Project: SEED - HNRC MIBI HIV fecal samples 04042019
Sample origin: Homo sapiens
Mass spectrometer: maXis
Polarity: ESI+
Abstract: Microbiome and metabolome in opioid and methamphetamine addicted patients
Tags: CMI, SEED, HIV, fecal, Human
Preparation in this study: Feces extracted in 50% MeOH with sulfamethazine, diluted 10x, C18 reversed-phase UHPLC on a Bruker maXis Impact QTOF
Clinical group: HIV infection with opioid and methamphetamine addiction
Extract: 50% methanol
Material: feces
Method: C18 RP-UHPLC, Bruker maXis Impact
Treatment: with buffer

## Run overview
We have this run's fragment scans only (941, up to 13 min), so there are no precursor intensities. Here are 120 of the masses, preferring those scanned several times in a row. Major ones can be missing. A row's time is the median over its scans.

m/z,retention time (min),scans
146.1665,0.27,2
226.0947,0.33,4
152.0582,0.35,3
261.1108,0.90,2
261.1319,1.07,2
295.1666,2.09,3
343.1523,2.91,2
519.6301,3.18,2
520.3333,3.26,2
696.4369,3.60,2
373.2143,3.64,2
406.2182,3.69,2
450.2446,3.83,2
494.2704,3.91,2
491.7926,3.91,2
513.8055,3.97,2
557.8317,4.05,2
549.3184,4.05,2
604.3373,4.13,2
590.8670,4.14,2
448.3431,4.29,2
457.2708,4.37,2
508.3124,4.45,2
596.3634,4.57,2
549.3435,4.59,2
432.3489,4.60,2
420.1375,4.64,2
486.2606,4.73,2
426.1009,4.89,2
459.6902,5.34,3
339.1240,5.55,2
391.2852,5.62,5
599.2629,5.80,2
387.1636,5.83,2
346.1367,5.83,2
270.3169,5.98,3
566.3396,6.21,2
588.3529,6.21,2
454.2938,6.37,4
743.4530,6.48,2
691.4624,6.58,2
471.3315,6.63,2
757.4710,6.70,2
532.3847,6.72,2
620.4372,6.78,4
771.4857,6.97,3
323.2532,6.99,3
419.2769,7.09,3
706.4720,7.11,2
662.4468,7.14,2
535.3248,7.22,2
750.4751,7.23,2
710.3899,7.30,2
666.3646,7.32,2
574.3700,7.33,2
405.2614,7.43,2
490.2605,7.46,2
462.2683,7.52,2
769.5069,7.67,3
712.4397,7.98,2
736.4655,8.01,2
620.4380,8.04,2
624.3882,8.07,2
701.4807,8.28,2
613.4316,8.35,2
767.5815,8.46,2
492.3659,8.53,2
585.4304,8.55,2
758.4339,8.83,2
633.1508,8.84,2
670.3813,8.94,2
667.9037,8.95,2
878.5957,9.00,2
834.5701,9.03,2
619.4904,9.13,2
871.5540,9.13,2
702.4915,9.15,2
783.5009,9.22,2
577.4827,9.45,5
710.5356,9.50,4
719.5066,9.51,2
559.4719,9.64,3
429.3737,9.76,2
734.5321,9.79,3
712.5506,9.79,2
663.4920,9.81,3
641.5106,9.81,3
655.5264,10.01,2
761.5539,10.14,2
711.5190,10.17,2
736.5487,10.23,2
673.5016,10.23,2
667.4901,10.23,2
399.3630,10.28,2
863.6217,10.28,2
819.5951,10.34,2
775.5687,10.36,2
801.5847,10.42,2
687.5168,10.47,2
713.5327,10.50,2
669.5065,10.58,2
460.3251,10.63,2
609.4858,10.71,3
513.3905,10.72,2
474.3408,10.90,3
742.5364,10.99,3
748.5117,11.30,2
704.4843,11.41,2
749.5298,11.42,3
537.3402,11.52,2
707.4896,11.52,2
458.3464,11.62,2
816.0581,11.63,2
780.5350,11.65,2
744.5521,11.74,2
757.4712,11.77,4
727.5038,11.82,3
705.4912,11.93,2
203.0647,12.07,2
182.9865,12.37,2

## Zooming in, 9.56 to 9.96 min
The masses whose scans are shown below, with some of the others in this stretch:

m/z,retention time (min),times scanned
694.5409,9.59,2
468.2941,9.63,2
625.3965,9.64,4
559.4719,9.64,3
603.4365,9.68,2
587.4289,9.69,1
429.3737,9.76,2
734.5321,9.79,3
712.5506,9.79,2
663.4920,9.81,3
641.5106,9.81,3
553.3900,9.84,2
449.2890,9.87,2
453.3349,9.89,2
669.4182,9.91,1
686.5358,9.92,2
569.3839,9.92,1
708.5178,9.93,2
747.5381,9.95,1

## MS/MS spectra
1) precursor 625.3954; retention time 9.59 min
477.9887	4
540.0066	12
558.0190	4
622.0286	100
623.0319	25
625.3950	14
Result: Best ion formula, uncertain: C34H57O10+. The call may need more than this one scan. Some main peaks are unassigned, so the spectrum may be mixed.

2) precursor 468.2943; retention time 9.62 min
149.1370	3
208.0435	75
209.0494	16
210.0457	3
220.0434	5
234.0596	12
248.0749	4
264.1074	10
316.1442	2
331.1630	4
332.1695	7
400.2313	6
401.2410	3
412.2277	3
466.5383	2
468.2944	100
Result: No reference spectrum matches. Candidate ion formulas, none certain: C23H43NNaO7+ 0.08.

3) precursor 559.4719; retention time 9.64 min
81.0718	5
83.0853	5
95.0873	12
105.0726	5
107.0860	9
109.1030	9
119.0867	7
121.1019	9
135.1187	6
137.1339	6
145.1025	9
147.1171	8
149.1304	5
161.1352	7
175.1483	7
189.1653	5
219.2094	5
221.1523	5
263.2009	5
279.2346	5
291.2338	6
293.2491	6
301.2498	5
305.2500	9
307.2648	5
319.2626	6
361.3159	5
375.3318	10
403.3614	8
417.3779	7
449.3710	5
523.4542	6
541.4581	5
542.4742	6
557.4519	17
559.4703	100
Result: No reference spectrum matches. Formula: undetermined. Losses from the precursor: 2 H2O to 523.4542. By mass alone: 145.1025 C11H13+, 137.1339 C10H17+, 135.1187 C10H15+, 121.1019 C9H13+, 119.0867 C9H11+, 109.1030 C8H13+, 107.0860 C8H11+, 95.0873 C7H11+, 83.0853 C6H11+.

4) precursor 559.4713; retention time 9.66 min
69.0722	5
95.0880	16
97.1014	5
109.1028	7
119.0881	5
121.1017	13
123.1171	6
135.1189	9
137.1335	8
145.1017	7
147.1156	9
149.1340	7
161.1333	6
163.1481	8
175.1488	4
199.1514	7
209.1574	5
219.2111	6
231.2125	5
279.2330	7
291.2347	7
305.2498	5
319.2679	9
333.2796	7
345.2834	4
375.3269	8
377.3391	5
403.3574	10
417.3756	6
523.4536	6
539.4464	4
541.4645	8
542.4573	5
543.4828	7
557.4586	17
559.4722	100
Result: Best ion formula, uncertain: C36H63O4+. This scan alone may not settle the call. Confidence 0.70.
Peaks: 559.4722 C36H63O4+ (precursor); 541.4645 C36H61O3+ loss of H2O; 523.4536 C36H59O2+ loss of 2 H2O; 417.3756 C28H49O2+; 403.3574 C27H47O2+; 375.3269 C25H43O2+; 345.2834 C23H37O2+; 333.2796 C22H37O2+; 305.2498 C20H33O2+; 291.2347 C19H31O2+; 279.2330 C18H31O2+; 231.2125 C17H27+; 219.2111 C16H27+; 175.1488 C13H19+; 161.1333 C12H17+; 149.1340 C11H17+; 145.1017 C11H13+; 137.1335 C10H17+; 135.1189 C10H15+; 123.1171 C9H15+; 121.1017 C9H13+; 109.1028 C8H13+; 97.1014 C7H13+

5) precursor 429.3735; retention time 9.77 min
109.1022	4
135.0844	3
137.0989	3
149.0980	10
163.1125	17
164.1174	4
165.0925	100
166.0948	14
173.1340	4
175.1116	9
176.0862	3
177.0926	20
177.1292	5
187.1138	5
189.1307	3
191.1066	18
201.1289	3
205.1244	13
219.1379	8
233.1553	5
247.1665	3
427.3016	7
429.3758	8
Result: Ion C29H49O2+, likely [M+H]+ of C29H48O2; structure open. Confidence 0.72.
Peaks: 429.3758 C29H49O2+ (precursor); 233.1553 C15H21O2+; 205.1244 C13H17O2+; 187.1138 C13H15O+; 177.1292 C12H17O+; 177.0926 C11H13O2+; 165.0925 C10H13O2+; 163.1125 C11H15O+; 149.0980 C10H13O+

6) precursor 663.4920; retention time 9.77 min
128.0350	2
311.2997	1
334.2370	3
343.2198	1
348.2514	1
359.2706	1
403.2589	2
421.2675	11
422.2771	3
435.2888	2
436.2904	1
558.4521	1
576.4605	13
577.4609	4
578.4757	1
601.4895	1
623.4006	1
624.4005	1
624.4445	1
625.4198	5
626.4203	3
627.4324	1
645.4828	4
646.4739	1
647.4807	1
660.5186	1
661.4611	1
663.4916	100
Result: [M+Na]+ of C36H68N2O7; a weak lead is Topostin D (D640), CCCCCCCCCCCCCC(CC(=O)NCC(=O)NC(CO)C(=O)O)OC(=O)CCCCCCCCCCCC(C)C or something close to it. Confidence 0.52.
Peaks: 663.4916 C36H68N2NaO7+ (precursor); 646.4739 C36H65NNaO7+ loss of NH3; 645.4828 C36H66N2NaO6+ loss of H2O; 576.4605 C33H63NNaO5+ loss of C3H5NO2; 435.2888 C22H40N2NaO5+; 403.2589 C21H36N2NaO4+; 348.2514 C19H35NNaO3+; 334.2370 C18H33NNaO3+; 128.0350 C5H6NO3+

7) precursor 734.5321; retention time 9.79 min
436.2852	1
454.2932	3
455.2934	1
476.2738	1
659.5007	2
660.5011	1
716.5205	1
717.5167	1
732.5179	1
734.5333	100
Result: Best ion formula, uncertain: C44H73NNaO6+. This scan alone may not settle the call.

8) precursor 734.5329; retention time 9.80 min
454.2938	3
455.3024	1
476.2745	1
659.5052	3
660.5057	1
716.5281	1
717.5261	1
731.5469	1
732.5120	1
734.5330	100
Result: Ion C44H73NNaO6+, likely [M+Na]+ of C44H73NO6; structure open. Confidence 0.89.
Peaks: 734.5330 C44H73NNaO6+ (precursor); 716.5281 C44H71NNaO5+ loss of H2O; 659.5052 C42H68NaO4+ loss of C2H5NO2; 455.3024 C26H42NNaO4+•; 454.2938 C26H41NNaO4+
Ranked candidates for C44H73NO6 [M+Na]+: CCCCCC=CCC=CCCCCCCCC(=O)OC1CCC2(C)C(CCC3C2CC(O)C2(C)C(C(C)CCC(=O)NCC(=O)O)CCC32)C1 (48%); CCCCCC=CCC=CCCCCCCCC(=O)OC1CCC2(C)C(C1)CC(O)C1C2CCC2(C)C(C(C)CCC(=O)NCC(=O)O)CCC12 (in silico) (7%); none of these (45%)

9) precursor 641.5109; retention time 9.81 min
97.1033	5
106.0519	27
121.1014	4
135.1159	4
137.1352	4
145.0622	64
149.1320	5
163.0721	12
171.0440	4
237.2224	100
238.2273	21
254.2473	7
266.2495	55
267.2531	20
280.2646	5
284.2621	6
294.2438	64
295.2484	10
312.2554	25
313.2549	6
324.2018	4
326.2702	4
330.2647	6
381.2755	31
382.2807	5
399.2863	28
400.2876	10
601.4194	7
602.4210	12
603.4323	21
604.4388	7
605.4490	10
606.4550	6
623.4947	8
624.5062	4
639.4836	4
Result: Comes out with scan 6, and the two masses fit one molecule, C36H68N2O7, as [M+Na]+ there and [M+H]+ here. The ion is then C36H69N2O7+.
Peaks: 399.2863 C21H39N2O5+; 330.2647 C18H36NO4+; 326.2702 C19H36NO3+; 313.2549 C22H33O+; 312.2554 C18H34NO3+; 294.2438 C18H32NO2+; 284.2621 C17H34NO2+; 280.2646 C18H34NO+; 266.2495 C17H32NO+; 237.2224 C16H29O+; 163.0721 C5H11N2O4+; 145.0622 C5H9N2O3+; 121.1014 C9H13+
Ranked candidates for C36H68N2O7 [M+H]+: Topostin D (D640), CCCCCCCCCCCCCC(CC(=O)NCC(=O)NC(CO)C(=O)O)OC(=O)CCCCCCCCCCCC(C)C (21%); CC(C)CCCCCCCCCCCC(=O)OC(CCCCCCCCCCC(C)C)CC(=O)NCC(=O)NC(CO)C(=O)O (20%); NAGlySer 15:0/16:0, CCCCCCCCCCCCCCC(=O)OC(CCCCCCCC)CCCCCCC(=O)NCC(=O)NC(CO)C(=O)O (13%); none of these (46%)

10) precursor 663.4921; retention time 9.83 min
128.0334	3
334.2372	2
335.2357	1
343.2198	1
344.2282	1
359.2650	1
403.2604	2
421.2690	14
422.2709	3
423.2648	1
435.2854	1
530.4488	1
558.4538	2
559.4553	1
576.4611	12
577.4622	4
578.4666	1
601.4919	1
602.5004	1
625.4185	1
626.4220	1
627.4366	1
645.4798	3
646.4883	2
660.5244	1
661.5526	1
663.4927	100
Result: [M+Na]+ of C36H68N2O7; a weak lead is Topostin D (D640), CCCCCCCCCCCCCC(CC(=O)NCC(=O)NC(CO)C(=O)O)OC(=O)CCCCCCCCCCCC(C)C or something close to it. Confidence 0.52.
Peaks: 663.4927 C36H68N2NaO7+ (precursor); 601.4919 C35H66N2NaO4+ loss of CH2O3; 576.4611 C33H63NNaO5+ loss of C3H5NO2; 435.2854 C22H40N2NaO5+; 421.2690 C21H38N2NaO5+; 403.2604 C21H36N2NaO4+; 334.2372 C18H33NNaO3+; 128.0334 C3H7NNaO3+

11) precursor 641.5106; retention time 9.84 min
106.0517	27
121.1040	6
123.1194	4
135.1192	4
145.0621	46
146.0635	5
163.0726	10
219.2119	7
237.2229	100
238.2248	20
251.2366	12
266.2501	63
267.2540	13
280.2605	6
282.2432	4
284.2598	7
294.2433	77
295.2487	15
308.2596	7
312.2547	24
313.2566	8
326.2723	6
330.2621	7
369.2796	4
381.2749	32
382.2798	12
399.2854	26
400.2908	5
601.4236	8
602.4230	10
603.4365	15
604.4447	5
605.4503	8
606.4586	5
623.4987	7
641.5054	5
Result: Comes out with scan 6, and the two masses fit one molecule, C36H68N2O7, as [M+Na]+ there and [M+H]+ here. The ion is then C36H69N2O7+.
Peaks: 369.2796 C20H37N2O4+; 326.2723 C19H36NO3+; 312.2547 C18H34NO3+; 308.2596 C19H34NO2+; 294.2433 C18H32NO2+; 284.2598 C17H34NO2+; 282.2432 C17H32NO2+; 266.2501 C17H32NO+; 237.2229 C16H29O+; 219.2119 C16H27+; 163.0726 C5H11N2O4+; 145.0621 C5H9N2O3+; 106.0517 C3H8NO3+
Ranked candidates for C36H68N2O7 [M+H]+: Topostin D (D640), CCCCCCCCCCCCCC(CC(=O)NCC(=O)NC(CO)C(=O)O)OC(=O)CCCCCCCCCCCC(C)C (21%); CC(C)CCCCCCCCCCCC(=O)OC(CCCCCCCCCCC(C)C)CC(=O)NCC(=O)NC(CO)C(=O)O (20%); NAGlySer 15:0/16:0, CCCCCCCCCCCCCCC(=O)OC(CCCCCCCC)CCCCCCC(=O)NCC(=O)NC(CO)C(=O)O (13%); none of these (46%)

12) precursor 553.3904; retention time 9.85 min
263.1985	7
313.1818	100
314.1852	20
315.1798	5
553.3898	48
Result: Ion C30H58NaO5S+, likely [M+Na]+ of C30H58O5S; structure open. Confidence 0.71.
Peaks: 553.3898 C30H58NaO5S+ (precursor); 313.1818 C15H30NaO3S+; 263.1985 C15H28NaO2+
Ranked candidates for C30H58O5S [M+Na]+: Didodecyl 3,3'-sulphinylbispropionate, CCCCCCCCCCCCOC(=O)CC[S+]([O-])CCC(=O)OCCCCCCCCCCCC (37%); none of these (63%)

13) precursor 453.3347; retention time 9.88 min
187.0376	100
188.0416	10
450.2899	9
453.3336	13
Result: Best ion formula, uncertain: C28H46NaO3+. Confidence 0.58.
Peaks: 453.3336 C28H46NaO3+ (precursor); 187.0376 C9H8NaO3+
Ranked candidates for C28H46O3 [M+Na]+: Cc1c(O)cc2c(c1C=O)OC(C)(CCCC(C)CCCC(C)CCCC(C)C)CC2 (11%); Cc1cc(O)c(C=O)c2c1OC(C)(CCCC(C)CCCC(C)CCCC(C)C)CC2 (10%); CC(=O)c1c(O)ccc2c1OC(C)(CCCC(C)CCCC(C)CCCC(C)C)CC2 (6%); CC(=O)c1cc2c(cc1O)OC(C)(CCCC(C)CCCC(C)CCCC(C)C)CC2 (4%); none of these (69%)

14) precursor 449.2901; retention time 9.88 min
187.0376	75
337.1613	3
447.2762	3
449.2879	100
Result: Best ion formula, uncertain: C24H42NaO6+. Another ion of the same compound would help confirm this. Confidence 0.64.

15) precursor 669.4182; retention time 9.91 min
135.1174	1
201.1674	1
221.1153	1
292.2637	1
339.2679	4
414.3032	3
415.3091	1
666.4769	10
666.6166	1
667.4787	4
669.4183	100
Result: Best ion formula, uncertain: C34H62NaO11+. Another ion of the same compound would help confirm this.

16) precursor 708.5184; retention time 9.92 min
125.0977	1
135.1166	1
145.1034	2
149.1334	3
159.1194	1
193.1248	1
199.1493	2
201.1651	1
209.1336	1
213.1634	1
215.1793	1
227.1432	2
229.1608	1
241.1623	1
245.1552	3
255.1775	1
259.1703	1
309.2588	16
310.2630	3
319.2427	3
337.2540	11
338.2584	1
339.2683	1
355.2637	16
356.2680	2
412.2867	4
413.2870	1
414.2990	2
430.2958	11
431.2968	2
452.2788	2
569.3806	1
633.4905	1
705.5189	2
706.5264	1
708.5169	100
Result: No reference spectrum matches. Formula: undetermined. By mass alone: 149.1334 C11H17+, 145.1034 C11H13+.

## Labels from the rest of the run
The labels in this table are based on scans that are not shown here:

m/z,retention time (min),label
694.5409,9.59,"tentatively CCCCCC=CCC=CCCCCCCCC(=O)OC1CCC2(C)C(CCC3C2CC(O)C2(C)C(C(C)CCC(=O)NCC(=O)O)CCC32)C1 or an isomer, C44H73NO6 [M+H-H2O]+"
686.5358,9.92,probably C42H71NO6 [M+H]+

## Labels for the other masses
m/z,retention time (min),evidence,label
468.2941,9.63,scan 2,unassigned
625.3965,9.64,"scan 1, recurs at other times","tentatively C34H57O10+ (the spectrum may be mixed) (perhaps background, or a peak's tail)"
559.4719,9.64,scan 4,tentatively C36H63O4+
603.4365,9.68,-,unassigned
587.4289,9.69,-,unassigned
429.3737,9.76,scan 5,probably C29H48O2 [M+H]+
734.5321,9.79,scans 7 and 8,probably C44H73NO6 [M+Na]+
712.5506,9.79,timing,probably [M+H]+ of the molecule that gives 734.5321 (C44H73NO6)
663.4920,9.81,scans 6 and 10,"tentatively Topostin D (D640) or an isomer, C36H68N2O7 [M+Na]+"
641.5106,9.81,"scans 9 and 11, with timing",probably [M+H]+ of the molecule that gives 663.4920 (tentatively Topostin D (D640) or an isomer)
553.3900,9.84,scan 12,probably C30H58O5S [M+Na]+
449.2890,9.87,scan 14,tentatively C24H42NaO6+
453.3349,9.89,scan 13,tentatively C28H46NaO3+
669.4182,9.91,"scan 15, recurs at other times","tentatively C34H62NaO11+ (perhaps background, or a peak's tail)"
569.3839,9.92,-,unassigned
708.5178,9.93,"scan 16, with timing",probably [M+Na]+ of the molecule that gives 686.5358 (C42H71NO6)
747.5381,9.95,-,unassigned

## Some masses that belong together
- At 9.79 min, 2 masses probably come from one molecule, C44H73NO6: 734.5321 [M+Na]+ and 712.5506 [M+H]+.
- At 9.81 min, 2 masses probably come from one molecule, tentatively Topostin D (D640) or an isomer (C36H68N2O7): 663.4920 [M+Na]+ and 641.5106 [M+H]+.
- At 9.92 min, 2 masses probably come from one molecule, C42H71NO6: 686.5358 [M+H]+ and 708.5178 [M+Na]+.